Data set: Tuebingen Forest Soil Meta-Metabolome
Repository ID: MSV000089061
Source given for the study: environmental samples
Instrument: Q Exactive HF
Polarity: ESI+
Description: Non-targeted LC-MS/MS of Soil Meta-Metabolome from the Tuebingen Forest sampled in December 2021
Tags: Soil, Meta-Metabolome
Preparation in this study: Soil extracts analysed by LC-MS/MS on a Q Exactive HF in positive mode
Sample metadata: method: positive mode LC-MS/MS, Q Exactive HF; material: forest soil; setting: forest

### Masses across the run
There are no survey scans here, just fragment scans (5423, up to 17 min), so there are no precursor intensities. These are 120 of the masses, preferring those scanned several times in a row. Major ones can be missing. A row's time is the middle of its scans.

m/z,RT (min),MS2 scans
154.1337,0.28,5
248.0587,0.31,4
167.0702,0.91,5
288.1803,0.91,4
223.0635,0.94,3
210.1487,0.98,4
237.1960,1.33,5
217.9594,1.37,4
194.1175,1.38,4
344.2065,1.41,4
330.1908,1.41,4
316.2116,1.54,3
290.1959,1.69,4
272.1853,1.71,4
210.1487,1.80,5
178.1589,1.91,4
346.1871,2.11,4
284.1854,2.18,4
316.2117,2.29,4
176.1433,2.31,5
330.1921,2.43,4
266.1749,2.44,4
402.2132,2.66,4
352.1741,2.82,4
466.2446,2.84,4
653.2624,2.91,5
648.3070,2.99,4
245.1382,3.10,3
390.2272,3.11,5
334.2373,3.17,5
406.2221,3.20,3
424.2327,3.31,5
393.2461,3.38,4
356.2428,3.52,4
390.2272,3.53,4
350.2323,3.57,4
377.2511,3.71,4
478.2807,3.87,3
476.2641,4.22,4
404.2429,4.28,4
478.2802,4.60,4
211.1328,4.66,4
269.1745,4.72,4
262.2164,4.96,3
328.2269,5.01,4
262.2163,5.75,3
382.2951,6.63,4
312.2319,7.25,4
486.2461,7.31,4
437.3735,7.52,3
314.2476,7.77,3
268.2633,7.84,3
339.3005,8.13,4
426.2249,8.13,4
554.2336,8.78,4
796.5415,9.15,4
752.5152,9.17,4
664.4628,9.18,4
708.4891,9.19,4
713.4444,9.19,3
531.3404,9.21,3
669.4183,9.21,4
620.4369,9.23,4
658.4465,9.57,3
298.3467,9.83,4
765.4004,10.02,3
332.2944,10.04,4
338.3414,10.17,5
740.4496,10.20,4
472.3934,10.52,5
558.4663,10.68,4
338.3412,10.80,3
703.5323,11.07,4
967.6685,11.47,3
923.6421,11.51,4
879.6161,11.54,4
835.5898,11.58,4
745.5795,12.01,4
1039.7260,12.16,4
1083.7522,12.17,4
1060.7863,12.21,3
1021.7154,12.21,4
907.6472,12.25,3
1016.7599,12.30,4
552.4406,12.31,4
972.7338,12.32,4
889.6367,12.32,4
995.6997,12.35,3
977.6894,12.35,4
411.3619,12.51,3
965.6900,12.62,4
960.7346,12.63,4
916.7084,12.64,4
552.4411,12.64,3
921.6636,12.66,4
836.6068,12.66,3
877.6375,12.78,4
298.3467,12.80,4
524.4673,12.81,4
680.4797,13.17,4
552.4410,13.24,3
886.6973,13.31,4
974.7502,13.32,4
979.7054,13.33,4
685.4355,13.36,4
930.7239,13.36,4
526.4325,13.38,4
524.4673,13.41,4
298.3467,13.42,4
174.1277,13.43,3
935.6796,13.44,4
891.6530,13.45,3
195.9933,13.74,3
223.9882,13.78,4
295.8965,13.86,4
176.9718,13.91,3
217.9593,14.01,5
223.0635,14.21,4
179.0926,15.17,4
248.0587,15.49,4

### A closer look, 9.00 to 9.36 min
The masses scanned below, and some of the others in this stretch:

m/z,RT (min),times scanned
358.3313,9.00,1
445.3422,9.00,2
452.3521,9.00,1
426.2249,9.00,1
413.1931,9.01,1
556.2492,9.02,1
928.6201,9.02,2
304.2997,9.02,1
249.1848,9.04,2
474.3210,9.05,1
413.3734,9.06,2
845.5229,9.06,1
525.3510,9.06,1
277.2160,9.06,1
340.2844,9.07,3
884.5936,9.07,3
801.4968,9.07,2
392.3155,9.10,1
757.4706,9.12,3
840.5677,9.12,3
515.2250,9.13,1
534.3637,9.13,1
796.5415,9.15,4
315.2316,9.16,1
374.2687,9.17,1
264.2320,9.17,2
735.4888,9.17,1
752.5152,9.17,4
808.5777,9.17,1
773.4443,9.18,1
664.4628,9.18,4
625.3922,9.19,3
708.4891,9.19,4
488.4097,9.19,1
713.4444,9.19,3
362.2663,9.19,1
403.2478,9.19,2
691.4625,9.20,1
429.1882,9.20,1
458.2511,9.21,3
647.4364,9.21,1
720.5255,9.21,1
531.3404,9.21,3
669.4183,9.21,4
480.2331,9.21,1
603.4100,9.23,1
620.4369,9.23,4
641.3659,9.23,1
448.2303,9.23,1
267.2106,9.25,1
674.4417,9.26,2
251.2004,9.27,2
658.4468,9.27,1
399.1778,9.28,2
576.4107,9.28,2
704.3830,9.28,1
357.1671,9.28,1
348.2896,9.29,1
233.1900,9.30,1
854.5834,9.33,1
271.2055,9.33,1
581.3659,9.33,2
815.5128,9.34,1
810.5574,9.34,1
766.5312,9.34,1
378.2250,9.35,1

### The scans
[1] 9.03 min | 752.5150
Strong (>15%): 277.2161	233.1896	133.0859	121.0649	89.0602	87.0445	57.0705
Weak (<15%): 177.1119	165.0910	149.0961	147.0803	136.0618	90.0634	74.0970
[M+NH4]+ of C38H70O13, probably CC(C)(C)CC(C)(C)c1ccc(OCCOCCOCCOCCOCCOCCOCCOCCOCCOCCOCCOCCO)cc1. (p = 0.74). Class: Benzene and substituted derivatives.
Possible structures for C38H70O13 [M+NH4]+ (probability):
- CC(C)(C)CC(C)(C)c1ccc(OCCOCCOCCOCCOCCOCCOCCOCCOCCOCCOCCOCCO)cc1 (74%)
- CCCCCCCCc1ccc(OCCOCCOCCOCCOCCOCCOCCOCCOCCOCCOCCOCCO)cc1 (4%)
- not listed (22%)
Peak assignments:
- m/z 57.0705 C4H9+ from *C(C)(C)C
- m/z 87.0445 C4H7O2+
- m/z 89.0602 C4H9O2+ from *CCOCCO
- m/z 121.0649 C8H9O+
- m/z 147.0803 C10H11O+
- m/z 149.0961 C10H13O+
- m/z 165.0910 C10H13O2+
- m/z 177.1119 C8H17O4+ from *CCOCCOCCOCCO
- m/z 233.1896 C16H25O+ from *CCOc1ccc(C(C)(C)CC(C)(C)C)cc1
- m/z 277.2161 C18H29O2+ from *CCOCCOc1ccc(C(C)(C)CC(C)(C)C)cc1

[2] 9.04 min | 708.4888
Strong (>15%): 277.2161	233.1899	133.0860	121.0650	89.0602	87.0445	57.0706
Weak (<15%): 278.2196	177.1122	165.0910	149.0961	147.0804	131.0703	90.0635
[M+NH4]+ of C36H66O12, probably Octoxynol-11, CC(C)(C)CC(C)(C)c1ccc(OCCOCCOCCOCCOCCOCCOCCOCCOCCOCCOCCO)cc1. (p = 0.75). Class: Benzene and substituted derivatives.
Possible structures for C36H66O12 [M+NH4]+ (probability):
- Octoxynol-11, CC(C)(C)CC(C)(C)c1ccc(OCCOCCOCCOCCOCCOCCOCCOCCOCCOCCOCCO)cc1 (75%)
- CCCCCCCCc1ccc(OCCOCCOCCOCCOCCOCCOCCOCCOCCOCCOCCO)cc1 (3%)
- not listed (22%)
Peak assignments:
- m/z 57.0706 C4H9+ from *C(C)(C)C
- m/z 87.0445 C4H7O2+
- m/z 89.0602 C4H9O2+ from *CCOCCO
- m/z 121.0650 C8H9O+
- m/z 131.0703 C6H11O3+
- m/z 147.0804 C10H11O+
- m/z 149.0961 C10H13O+
- m/z 165.0910 C10H13O2+
- m/z 177.1122 C8H17O4+ from *CCOCCOCCOCCO
- m/z 233.1899 C16H25O+ from *CCOc1ccc(C(C)(C)CC(C)(C)C)cc1
- m/z 277.2161 C18H29O2+ from *CCOCCOc1ccc(C(C)(C)CC(C)(C)C)cc1

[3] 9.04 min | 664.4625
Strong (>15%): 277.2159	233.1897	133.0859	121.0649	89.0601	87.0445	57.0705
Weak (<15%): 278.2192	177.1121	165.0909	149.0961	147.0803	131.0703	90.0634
Likely formula C34H62O11 ([M+NH4]+, ion C34H66NO11+). (p = 0.97).
Possible structures for C34H62O11 [M+NH4]+ (probability):
- Oxtoxynol-10, CC(C)(C)CC(C)(C)c1ccc(OCCOCCOCCOCCOCCOCCOCCOCCOCCOCCO)cc1 (48%)
- CCCCCCCCc1ccc(OCCOCCOCCOCCOCCOCCOCCOCCOCCOCCO)cc1 (10%)
- not listed (42%)
Peak assignments:
- m/z 57.0705 C4H9+
- m/z 87.0445 C4H7O2+
- m/z 89.0601 C4H9O2+
- m/z 121.0649 C8H9O+
- m/z 131.0703 C6H11O3+
- m/z 147.0803 C10H11O+
- m/z 149.0961 C10H13O+
- m/z 165.0909 C10H13O2+
- m/z 177.1121 C8H17O4+
- m/z 233.1897 C16H25O+
- m/z 277.2159 C18H29O2+

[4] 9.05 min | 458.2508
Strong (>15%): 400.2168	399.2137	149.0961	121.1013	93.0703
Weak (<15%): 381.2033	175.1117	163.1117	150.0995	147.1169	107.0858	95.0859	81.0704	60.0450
Formula candidates: C24H37NNaO6+, score 0.13. Small ions: 163.1117 C11H15O+, 149.0961 C10H13O+, 107.0858 C8H11+, 95.0859 C7H11+, 93.0703 C7H9+, 81.0704 C6H9+.

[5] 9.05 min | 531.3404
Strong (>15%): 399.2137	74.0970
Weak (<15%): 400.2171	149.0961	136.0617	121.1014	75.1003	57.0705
Small ions: 149.0961 C10H13O+, 74.0970 C4H12N+.

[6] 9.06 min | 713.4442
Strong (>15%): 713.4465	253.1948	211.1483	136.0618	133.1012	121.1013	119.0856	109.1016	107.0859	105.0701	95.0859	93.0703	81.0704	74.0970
Appears at about the same time as scan 2, and together they fit one molecule, C36H66O12, as [M+NH4]+ there and [M+Na]+ here. So this ion is probably C36H66NaO12+.
Peak assignments:
- m/z 81.0704 C6H9+
- m/z 93.0703 C7H9+
- m/z 95.0859 C7H11+
- m/z 105.0701 C8H9+
- m/z 107.0859 C8H11+
- m/z 109.1016 C8H13+
- m/z 119.0856 C9H11+
- m/z 211.1483 C16H19+
- m/z 253.1948 C19H25+
- m/z 713.4465 C36H66NaO12+ (precursor)

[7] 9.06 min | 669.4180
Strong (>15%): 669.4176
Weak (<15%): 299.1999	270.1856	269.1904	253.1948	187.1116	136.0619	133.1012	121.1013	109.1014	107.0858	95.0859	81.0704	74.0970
Comes out with scan 3, and together they fit one molecule, C34H62O11, as [M+NH4]+ there and [M+Na]+ here. That would make the ion C34H62NaO11+.
Peak assignments:
- m/z 81.0704 C6H9+
- m/z 95.0859 C7H11+
- m/z 107.0858 C8H11+
- m/z 109.1014 C8H13+
- m/z 187.1116 C13H15O+
- m/z 253.1948 C19H25+
- m/z 269.1904 C19H25O+
- m/z 669.4176 C34H62NaO11+ (precursor)

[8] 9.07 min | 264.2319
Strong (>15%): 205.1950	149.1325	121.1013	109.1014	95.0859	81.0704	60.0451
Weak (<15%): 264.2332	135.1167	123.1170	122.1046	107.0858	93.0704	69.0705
Likely formula C17H29NO ([M+H]+, ion C17H30NO+). (p = 0.87).
Peak assignments:
- m/z 60.0451 C2H6NO+
- m/z 69.0705 C5H9+
- m/z 81.0704 C6H9+
- m/z 93.0704 C7H9+
- m/z 95.0859 C7H11+
- m/z 107.0858 C8H11+
- m/z 109.1014 C8H13+
- m/z 149.1325 C11H17+
- m/z 205.1950 C15H25+ (loss of C2H5NO)
- m/z 264.2332 C17H30NO+ (precursor)

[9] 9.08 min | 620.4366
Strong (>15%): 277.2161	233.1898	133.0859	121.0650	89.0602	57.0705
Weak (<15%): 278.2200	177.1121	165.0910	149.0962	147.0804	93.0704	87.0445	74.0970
Likely formula C32H58O10 ([M+NH4]+, ion C32H62NO10+). (p = 0.97).
Possible structures for C32H58O10 [M+NH4]+ (probability):
- Igepal CA, CC(C)(C)CC(C)(C)c1ccc(OCCOCCOCCOCCOCCOCCOCCOCCOCCO)cc1 (48%)
- CCCCCCCCc1ccc(OCCOCCOCCOCCOCCOCCOCCOCCOCCO)cc1 (10%)
- not listed (42%)
Peak assignments:
- m/z 57.0705 C4H9+
- m/z 87.0445 C4H7O2+
- m/z 89.0602 C4H9O2+
- m/z 93.0704 C7H9+
- m/z 121.0650 C8H9O+
- m/z 147.0804 C10H11O+
- m/z 149.0962 C10H13O+
- m/z 165.0910 C10H13O2+
- m/z 177.1121 C8H17O4+
- m/z 233.1898 C16H25O+
- m/z 277.2161 C18H29O2+

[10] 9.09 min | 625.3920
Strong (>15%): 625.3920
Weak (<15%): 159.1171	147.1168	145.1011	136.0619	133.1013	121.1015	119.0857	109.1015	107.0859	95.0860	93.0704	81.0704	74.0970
Elutes with scan 9, and the two masses fit one molecule, C32H58O10, as [M+NH4]+ there and [M+Na]+ here. That would make the ion C32H58NaO10+.
Peak assignments:
- m/z 81.0704 C6H9+
- m/z 93.0704 C7H9+
- m/z 95.0860 C7H11+
- m/z 107.0859 C8H11+
- m/z 109.1015 C8H13+
- m/z 119.0857 C9H11+
- m/z 625.3920 C32H58NaO10+ (precursor)

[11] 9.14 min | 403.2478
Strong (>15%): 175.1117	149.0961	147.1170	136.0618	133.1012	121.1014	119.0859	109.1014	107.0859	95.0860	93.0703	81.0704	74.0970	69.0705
Ion formula probably C24H35O5+. (p = 0.87). Class: Prenol lipids.
Possible structures for C24H34O5 [M+H]+ (probability):
- Gamabufotalin, CC12CCC(O)CC1CCC1C2C(O)CC2(C)C(c3ccc(=O)oc3)CCC12O (25%)
- not listed (75%)
Peak assignments:
- m/z 69.0705 C5H9+
- m/z 81.0704 C6H9+
- m/z 93.0703 C7H9+
- m/z 95.0860 C7H11+
- m/z 107.0859 C8H11+
- m/z 109.1014 C8H13+
- m/z 119.0859 C9H11+
- m/z 149.0961 C10H13O+
- m/z 175.1117 C12H15O+

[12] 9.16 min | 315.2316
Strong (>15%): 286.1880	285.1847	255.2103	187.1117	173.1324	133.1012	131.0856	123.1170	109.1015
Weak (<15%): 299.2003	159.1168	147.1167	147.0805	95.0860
Likely formula C21H30O2 ([M+H]+, ion C21H31O2+). (p = 0.77). Class: Prenol lipids.
Possible structures for C21H30O2 [M+H]+ (probability):
- Methyl dehydroabietate, COC(=O)C1(C)CCCC2(C)c3ccc(C(C)C)cc3CCC12 (23%)
- Cc1cc2c(cc1C(C)C)CCC1C(C)(C(=O)O)CCCC21C (3%)
- not listed (74%)
Peak assignments:
- m/z 95.0860 C7H11+
- m/z 109.1015 C8H13+
- m/z 147.0805 C10H11O+
- m/z 187.1117 C13H15O+
- m/z 255.2103 C19H27+ (loss of C2H4O2)
- m/z 285.1847 C19H25O2+ (loss of C2H6)
- m/z 299.2003 C20H27O2+ (loss of CH4)

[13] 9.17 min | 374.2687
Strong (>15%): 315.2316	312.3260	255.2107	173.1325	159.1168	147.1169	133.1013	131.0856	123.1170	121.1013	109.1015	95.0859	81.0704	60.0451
Likely formula C23H35NO3 ([M+H]+, ion C23H36NO3+). (p = 0.91). Class: Prenol lipids.
Peak assignments:
- m/z 60.0451 C2H6NO+
- m/z 81.0704 C6H9+
- m/z 95.0859 C7H11+
- m/z 109.1015 C8H13+
- m/z 255.2107 C19H27+
- m/z 315.2316 C21H31O2+ (loss of C2H5NO)

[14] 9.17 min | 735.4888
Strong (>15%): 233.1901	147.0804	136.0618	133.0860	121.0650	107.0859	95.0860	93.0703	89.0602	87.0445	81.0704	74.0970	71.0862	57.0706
Elutes with scan 1, and together they fit one molecule, C38H70O13, as [M+NH4]+ there and [M+H]+ here. Without that clue: Small ions: 121.0650 C8H9O+, 107.0859 C8H11+, 95.0860 C7H11+, 93.0703 C7H9+, 89.0602 C4H9O2+, 87.0445 C4H7O2+, 81.0704 C6H9+. Often a marker: 89.0602 (polyethylene glycol unit); isomers are possible.

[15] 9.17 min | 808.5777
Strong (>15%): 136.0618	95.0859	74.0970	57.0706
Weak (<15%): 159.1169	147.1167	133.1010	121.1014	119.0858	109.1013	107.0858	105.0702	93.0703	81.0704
Small ions: 119.0858 C9H11+, 109.1013 C8H13+, 107.0858 C8H11+, 105.0702 C8H9+, 95.0859 C7H11+, 93.0703 C7H9+, 81.0704 C6H9+, 74.0970 C4H12N+.

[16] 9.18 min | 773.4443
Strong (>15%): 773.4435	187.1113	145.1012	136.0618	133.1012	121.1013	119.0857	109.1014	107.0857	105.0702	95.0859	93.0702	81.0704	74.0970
Appears at about the same time as scan 1, and together they fit one molecule, C38H70O13, as [M+NH4]+ there and [M+K]+ here. That would make the ion C38H70KO13+.
Peak assignments:
- m/z 81.0704 C6H9+
- m/z 93.0702 C7H9+
- m/z 95.0859 C7H11+
- m/z 105.0702 C8H9+
- m/z 107.0857 C8H11+
- m/z 109.1014 C8H13+
- m/z 119.0857 C9H11+
- m/z 187.1113 C13H15O+
- m/z 773.4435 C38H70KO13+ (precursor)

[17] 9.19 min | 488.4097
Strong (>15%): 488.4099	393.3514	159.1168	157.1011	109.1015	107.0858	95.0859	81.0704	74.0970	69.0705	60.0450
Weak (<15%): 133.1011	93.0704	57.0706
The ion is C31H54NO3+. (p = 1.00).
Peak assignments:
- m/z 57.0706 C4H9+
- m/z 69.0705 C5H9+
- m/z 81.0704 C6H9+
- m/z 93.0704 C7H9+
- m/z 95.0859 C7H11+
- m/z 107.0858 C8H11+
- m/z 109.1015 C8H13+
- m/z 393.3514 C29H45+
- m/z 488.4099 C31H54NO3+ (precursor)

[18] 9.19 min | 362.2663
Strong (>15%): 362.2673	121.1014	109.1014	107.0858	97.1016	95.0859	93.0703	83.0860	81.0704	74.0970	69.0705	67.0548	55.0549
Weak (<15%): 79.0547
Likely formula C20H37NO3 ([M+Na]+, ion C20H37NNaO3+). This ion alone may not settle the call. (p = 0.77).
Peak assignments:
- m/z 55.0549 C4H7+
- m/z 67.0548 C5H7+
- m/z 69.0705 C5H9+
- m/z 74.0970 C4H12N+
- m/z 79.0547 C6H7+
- m/z 81.0704 C6H9+
- m/z 83.0860 C6H11+
- m/z 93.0703 C7H9+
- m/z 95.0859 C7H11+
- m/z 97.1016 C7H13+
- m/z 107.0858 C8H11+
- m/z 109.1014 C8H13+
- m/z 362.2673 C20H37NNaO3+ (precursor)

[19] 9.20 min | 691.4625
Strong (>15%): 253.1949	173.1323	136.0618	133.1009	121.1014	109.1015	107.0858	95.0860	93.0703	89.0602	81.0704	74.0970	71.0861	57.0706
The ion is C36H67O12+. This ion alone may not settle the call. (p = 0.91).
Peak assignments:
- m/z 57.0706 C4H9+
- m/z 71.0861 C5H11+
- m/z 81.0704 C6H9+
- m/z 89.0602 C4H9O2+
- m/z 93.0703 C7H9+
- m/z 95.0860 C7H11+
- m/z 107.0858 C8H11+
- m/z 109.1015 C8H13+
- m/z 253.1949 C19H25+

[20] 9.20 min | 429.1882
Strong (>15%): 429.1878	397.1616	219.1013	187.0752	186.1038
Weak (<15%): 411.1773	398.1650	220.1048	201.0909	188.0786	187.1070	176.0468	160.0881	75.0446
Likely formula C22H30O7 ([M+Na]+, ion C22H30NaO7+). A better scan would help confirm this. (p = 0.71).
Peak assignments:
- m/z 75.0446 C3H7O2+
- m/z 186.1038 C13H14O+•
- m/z 187.0752 C12H11O2+
- m/z 201.0909 C13H13O2+
- m/z 219.1013 C13H15O3+
- m/z 397.1616 C21H26NaO6+ (loss of CH4O)
- m/z 411.1773 C22H28NaO6+ (loss of H2O)
- m/z 429.1878 C22H30NaO7+ (precursor)

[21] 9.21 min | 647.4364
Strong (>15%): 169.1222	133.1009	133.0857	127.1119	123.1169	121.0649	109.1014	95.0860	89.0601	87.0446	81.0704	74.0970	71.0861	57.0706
Elutes with scan 3, and the two masses fit one molecule, C34H62O11, as [M+NH4]+ there and [M+H]+ here. That would make the ion C34H63O11+.
Peak assignments:
- m/z 57.0706 C4H9+
- m/z 71.0861 C5H11+
- m/z 81.0704 C6H9+
- m/z 87.0446 C4H7O2+
- m/z 89.0601 C4H9O2+
- m/z 95.0860 C7H11+
- m/z 109.1014 C8H13+
- m/z 121.0649 C8H9O+
- m/z 127.1119 C8H15O+
- m/z 169.1222 C10H17O2+

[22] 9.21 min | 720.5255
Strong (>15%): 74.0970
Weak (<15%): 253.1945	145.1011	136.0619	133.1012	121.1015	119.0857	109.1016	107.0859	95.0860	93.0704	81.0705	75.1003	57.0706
Small ions: 119.0857 C9H11+, 109.1016 C8H13+, 107.0859 C8H11+, 95.0860 C7H11+, 93.0704 C7H9+.

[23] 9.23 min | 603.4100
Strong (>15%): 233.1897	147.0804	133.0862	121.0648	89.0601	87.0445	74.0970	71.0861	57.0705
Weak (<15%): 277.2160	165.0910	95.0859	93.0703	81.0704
Appears at about the same time as scan 9, and together they fit one molecule, C32H58O10, as [M+NH4]+ there and [M+H]+ here. [M+H]+ of C32H58O10; best candidate, uncertain: Igepal CA, CC(C)(C)CC(C)(C)c1ccc(OCCOCCOCCOCCOCCOCCOCCOCCOCCO)cc1. (p = 0.51). Class: Benzene and substituted derivatives.
Possible structures for C32H58O10 [M+H]+ (probability):
- Igepal CA, CC(C)(C)CC(C)(C)c1ccc(OCCOCCOCCOCCOCCOCCOCCOCCOCCO)cc1 (51%)
- not listed (49%)
Peak assignments:
- m/z 57.0705 C4H9+
- m/z 71.0861 C5H11+
- m/z 81.0704 C6H9+
- m/z 87.0445 C4H7O2+
- m/z 89.0601 C4H9O2+
- m/z 93.0703 C7H9+
- m/z 95.0859 C7H11+
- m/z 121.0648 C8H9O+
- m/z 147.0804 C10H11O+
- m/z 165.0910 C10H13O2+
- m/z 233.1897 C16H25O+
- m/z 277.2160 C18H29O2+

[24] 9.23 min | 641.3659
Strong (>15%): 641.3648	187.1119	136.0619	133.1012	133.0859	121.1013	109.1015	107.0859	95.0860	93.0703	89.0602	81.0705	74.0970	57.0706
Comes out with scan 23, and the two masses fit one molecule, C32H58O10, as [M+H]+ there and [M+K]+ here. From this scan alone: Small ions: 109.1015 C8H13+, 107.0859 C8H11+, 95.0860 C7H11+, 93.0703 C7H9+, 89.0602 C4H9O2+. Often a marker: 89.0602 (polyethylene glycol unit); isomers are possible.

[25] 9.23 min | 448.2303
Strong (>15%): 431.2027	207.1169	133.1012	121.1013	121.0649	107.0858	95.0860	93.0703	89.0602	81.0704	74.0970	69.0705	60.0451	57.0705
Small ions: 121.0649 C8H9O+, 107.0858 C8H11+, 95.0860 C7H11+, 93.0703 C7H9+, 89.0602 C4H9O2+, 81.0704 C6H9+, 74.0970 C4H12N+. Often a marker: 89.0602 (polyethylene glycol unit); isomers are possible.

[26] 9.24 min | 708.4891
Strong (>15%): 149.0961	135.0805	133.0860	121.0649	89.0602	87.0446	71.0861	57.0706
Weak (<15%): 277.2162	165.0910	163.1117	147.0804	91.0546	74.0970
[M+NH4]+ of C36H66O12, probably Octoxynol-11, CC(C)(C)CC(C)(C)c1ccc(OCCOCCOCCOCCOCCOCCOCCOCCOCCOCCOCCO)cc1. (p = 0.72). Class: Benzene and substituted derivatives.
Possible structures for C36H66O12 [M+NH4]+ (probability):
- Octoxynol-11, CC(C)(C)CC(C)(C)c1ccc(OCCOCCOCCOCCOCCOCCOCCOCCOCCOCCOCCO)cc1 (72%)
- CCCCCCCCc1ccc(OCCOCCOCCOCCOCCOCCOCCOCCOCCOCCOCCO)cc1 (3%)
- not listed (25%)
Peak assignments:
- m/z 57.0706 C4H9+ from *C(C)(C)C
- m/z 71.0861 C5H11+ from *CC(C)(C)C
- m/z 87.0446 C4H7O2+
- m/z 89.0602 C4H9O2+ from *CCOCCO
- m/z 91.0546 C7H7+
- m/z 121.0649 C8H9O+
- m/z 135.0805 C9H11O+
- m/z 147.0804 C10H11O+
- m/z 149.0961 C10H13O+
- m/z 163.1117 C11H15O+
- m/z 165.0910 C10H13O2+
- m/z 277.2162 C18H29O2+ from *CCOCCOc1ccc(C(C)(C)CC(C)(C)C)cc1

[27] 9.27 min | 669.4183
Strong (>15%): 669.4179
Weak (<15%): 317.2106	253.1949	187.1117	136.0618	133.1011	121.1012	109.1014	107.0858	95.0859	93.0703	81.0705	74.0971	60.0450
This mass peaks at the same time as that of scan 3, and the two masses fit one molecule, C34H62O11, as [M+NH4]+ there and [M+Na]+ here. The ion is then C34H62NaO11+.
Peak assignments:
- m/z 81.0705 C6H9+
- m/z 93.0703 C7H9+
- m/z 95.0859 C7H11+
- m/z 107.0858 C8H11+
- m/z 109.1014 C8H13+
- m/z 187.1117 C13H15O+
- m/z 253.1949 C19H25+
- m/z 317.2106 C20H29O3+
- m/z 669.4179 C34H62NaO11+ (precursor)

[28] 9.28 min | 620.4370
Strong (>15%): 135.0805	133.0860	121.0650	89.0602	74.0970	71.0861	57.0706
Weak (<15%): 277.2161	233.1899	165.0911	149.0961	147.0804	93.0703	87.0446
Comes out with scan 23, and the two masses fit one molecule, C32H58O10, as [M+H]+ there and [M+NH4]+ here. That would make the ion C32H62NO10+.
Peak assignments:
- m/z 57.0706 C4H9+
- m/z 71.0861 C5H11+
- m/z 87.0446 C4H7O2+
- m/z 89.0602 C4H9O2+
- m/z 93.0703 C7H9+
- m/z 121.0650 C8H9O+
- m/z 135.0805 C9H11O+
- m/z 147.0804 C10H11O+
- m/z 149.0961 C10H13O+
- m/z 165.0911 C10H13O2+
- m/z 233.1899 C16H25O+
- m/z 277.2161 C18H29O2+

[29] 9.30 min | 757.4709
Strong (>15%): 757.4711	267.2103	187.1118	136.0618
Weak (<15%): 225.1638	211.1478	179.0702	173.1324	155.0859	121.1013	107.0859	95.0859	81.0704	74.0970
This mass peaks at the same time as that of scan 1, and together they fit one molecule, C38H70O13, as [M+NH4]+ there and [M+Na]+ here. [M+Na]+ of C38H70O13, probably CC(C)(C)CC(C)(C)c1ccc(OCCOCCOCCOCCOCCOCCOCCOCCOCCOCCOCCOCCO)cc1. (p = 0.71). Class: Benzene and substituted derivatives. This ion alone may not settle the call.
Peak assignments:
- m/z 81.0704 C6H9+
- m/z 95.0859 C7H11+
- m/z 107.0859 C8H11+
- m/z 155.0859 C12H11+
- m/z 179.0702 C10H11O3+
- m/z 187.1118 C13H15O+
- m/z 211.1478 C16H19+
- m/z 225.1638 C17H21+
- m/z 267.2103 C20H27+
- m/z 757.4711 C38H70NaO13+ (precursor)

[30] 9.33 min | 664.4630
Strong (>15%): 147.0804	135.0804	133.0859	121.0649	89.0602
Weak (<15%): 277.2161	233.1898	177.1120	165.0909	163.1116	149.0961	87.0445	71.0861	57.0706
The ion is C34H66NO11+. (p = 1.00).
Peak assignments:
- m/z 57.0706 C4H9+
- m/z 71.0861 C5H11+
- m/z 87.0445 C4H7O2+
- m/z 89.0602 C4H9O2+
- m/z 121.0649 C8H9O+
- m/z 135.0804 C9H11O+
- m/z 147.0804 C10H11O+
- m/z 149.0961 C10H13O+
- m/z 163.1116 C11H15O+
- m/z 165.0909 C10H13O2+
- m/z 177.1120 C8H17O4+
- m/z 233.1898 C16H25O+
- m/z 277.2161 C18H29O2+

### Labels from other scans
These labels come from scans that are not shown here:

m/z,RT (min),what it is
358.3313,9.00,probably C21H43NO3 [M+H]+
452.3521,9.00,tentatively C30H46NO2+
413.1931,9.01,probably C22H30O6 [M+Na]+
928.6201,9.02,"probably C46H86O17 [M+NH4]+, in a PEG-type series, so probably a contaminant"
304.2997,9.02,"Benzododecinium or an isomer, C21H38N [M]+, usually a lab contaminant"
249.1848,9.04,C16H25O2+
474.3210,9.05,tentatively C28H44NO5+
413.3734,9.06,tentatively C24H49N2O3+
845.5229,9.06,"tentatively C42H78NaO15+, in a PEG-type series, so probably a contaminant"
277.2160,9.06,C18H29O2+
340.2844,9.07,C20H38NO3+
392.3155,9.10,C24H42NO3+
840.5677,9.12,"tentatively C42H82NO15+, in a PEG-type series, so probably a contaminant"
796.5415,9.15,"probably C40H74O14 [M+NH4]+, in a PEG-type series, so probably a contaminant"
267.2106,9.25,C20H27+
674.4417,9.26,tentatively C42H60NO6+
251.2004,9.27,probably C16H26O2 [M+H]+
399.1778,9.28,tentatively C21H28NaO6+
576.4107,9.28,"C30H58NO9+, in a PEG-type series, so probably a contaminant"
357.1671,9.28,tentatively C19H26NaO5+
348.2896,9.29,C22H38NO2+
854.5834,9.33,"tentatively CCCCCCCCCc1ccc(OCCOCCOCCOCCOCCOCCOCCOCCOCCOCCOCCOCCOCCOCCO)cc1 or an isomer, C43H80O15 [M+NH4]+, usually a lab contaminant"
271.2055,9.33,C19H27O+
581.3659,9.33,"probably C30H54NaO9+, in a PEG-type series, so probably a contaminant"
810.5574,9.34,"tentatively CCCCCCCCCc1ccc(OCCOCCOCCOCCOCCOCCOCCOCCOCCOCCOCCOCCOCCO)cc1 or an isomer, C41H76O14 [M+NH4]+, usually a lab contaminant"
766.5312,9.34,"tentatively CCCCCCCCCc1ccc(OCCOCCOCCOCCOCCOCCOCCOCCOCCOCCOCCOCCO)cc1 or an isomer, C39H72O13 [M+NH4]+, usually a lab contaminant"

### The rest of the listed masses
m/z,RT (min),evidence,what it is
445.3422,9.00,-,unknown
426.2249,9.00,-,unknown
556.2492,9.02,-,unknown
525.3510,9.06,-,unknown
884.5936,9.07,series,"likely a PEG-type polymer or detergent, in a series with steps of C2H4O"
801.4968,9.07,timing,"probably [M+Na]+ of the molecule that gives 796.5415 (C40H74O14), in a PEG-type series, so probably a contaminant"
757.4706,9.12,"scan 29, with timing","probably [M+Na]+ of the molecule that gives 752.5152 (C38H70O13), usually a lab contaminant"
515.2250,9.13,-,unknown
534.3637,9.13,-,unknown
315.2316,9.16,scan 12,probably C21H30O2 [M+H]+
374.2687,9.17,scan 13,probably C23H35NO3 [M+H]+
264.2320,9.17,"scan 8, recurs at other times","probably C17H29NO [M+H]+ (perhaps background, or a peak's tail)"
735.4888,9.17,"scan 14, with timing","probably [M+H]+ of the molecule that gives 752.5152 (C38H70O13), usually a lab contaminant"
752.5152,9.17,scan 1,"likely CC(C)(C)CC(C)(C)c1ccc(OCCOCCOCCOCCOCCOCCOCCOCCOCCOCCOCCOCCO)cc1, C38H70O13 [M+NH4]+, usually a lab contaminant"
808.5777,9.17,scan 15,unknown
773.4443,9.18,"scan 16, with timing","probably [M+K]+ of the molecule that gives 752.5152 (C38H70O13), usually a lab contaminant"
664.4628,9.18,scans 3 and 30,"probably C34H62O11 [M+NH4]+, in a PEG-type series, so probably a contaminant"
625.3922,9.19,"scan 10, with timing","probably [M+Na]+ of the molecule that gives 603.4100 (tentatively Igepal CA), usually a lab contaminant"
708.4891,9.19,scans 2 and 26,"likely Octoxynol-11, C36H66O12 [M+NH4]+, usually a lab contaminant"
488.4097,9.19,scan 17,C31H54NO3+
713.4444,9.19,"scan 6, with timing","probably [M+Na]+ of the molecule that gives 708.4891 (likely Octoxynol-11), usually a lab contaminant"
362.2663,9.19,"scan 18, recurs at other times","probably C20H37NO3 [M+Na]+ (perhaps background, or a peak's tail)"
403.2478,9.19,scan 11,tentatively C24H35O5+
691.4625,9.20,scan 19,probably C36H67O12+
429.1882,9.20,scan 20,probably C22H30O7 [M+Na]+
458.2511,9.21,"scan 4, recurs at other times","unknown (perhaps background, or a peak's tail)"
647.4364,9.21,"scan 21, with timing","probably [M+H]+ of the molecule that gives 664.4628 (C34H62O11), in a PEG-type series, so probably a contaminant"
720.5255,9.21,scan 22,unknown
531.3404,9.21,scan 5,unknown
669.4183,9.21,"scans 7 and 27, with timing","probably [M+Na]+ of the molecule that gives 664.4628 (C34H62O11), in a PEG-type series, so probably a contaminant"
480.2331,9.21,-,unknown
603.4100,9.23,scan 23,"tentatively Igepal CA, C32H58O10 [M+H]+, usually a lab contaminant"
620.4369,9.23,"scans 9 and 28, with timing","probably [M+NH4]+ of the molecule that gives 603.4100 (tentatively Igepal CA), usually a lab contaminant"
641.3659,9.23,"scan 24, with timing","probably [M+K]+ of the molecule that gives 603.4100 (tentatively Igepal CA), usually a lab contaminant"
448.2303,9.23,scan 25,unknown
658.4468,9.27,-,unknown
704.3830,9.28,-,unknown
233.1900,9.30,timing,probably [M+H-H2O]+ of the molecule that gives 251.2004 (C16H26O2)
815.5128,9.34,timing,"probably [M+Na]+ of the molecule that gives 810.5574 (C41H76O14), usually a lab contaminant"
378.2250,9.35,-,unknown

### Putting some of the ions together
- At 9.15 min, 2 masses probably come from one molecule, C40H74O14, in a PEG-type series, so probably a contaminant: 796.5415 [M+NH4]+ and 801.4968 [M+Na]+.
- At 9.17 min, 4 masses probably come from one molecule, likely CC(C)(C)CC(C)(C)c1ccc(OCCOCCOCCOCCOCCOCCOCCOCCOCCOCCOCCOCCO)cc1 (C38H70O13), usually a lab contaminant: 752.5152 [M+NH4]+, 735.4888 [M+H]+, 757.4706 [M+Na]+ and 773.4443 [M+K]+.
- At 9.18 min, 3 masses probably come from one molecule, C34H62O11, in a PEG-type series, so probably a contaminant: 664.4628 [M+NH4]+, 647.4364 [M+H]+ and 669.4183 [M+Na]+.
- At 9.19 min, 2 masses probably come from one molecule, likely Octoxynol-11 (C36H66O12), usually a lab contaminant: 708.4891 [M+NH4]+ and 713.4444 [M+Na]+.
- At 9.23 min, 4 masses probably come from one molecule, tentatively Igepal CA (C32H58O10), usually a lab contaminant: 603.4100 [M+H]+, 625.3922 [M+Na]+, 620.4369 [M+NH4]+ and 641.3659 [M+K]+.
- At 9.27 min, 2 masses probably come from one molecule, C16H26O2: 251.2004 [M+H]+ and 233.1900 [M+H-H2O]+.
- At 9.34 min, 2 masses probably come from one molecule, tentatively CCCCCCCCCc1ccc(OCCOCCOCCOCCOCCOCCOCCOCCOCCOCCOCCOCCOCCO)cc1 or an isomer (C41H76O14), usually a lab contaminant: 810.5574 [M+NH4]+ and 815.5128 [M+Na]+.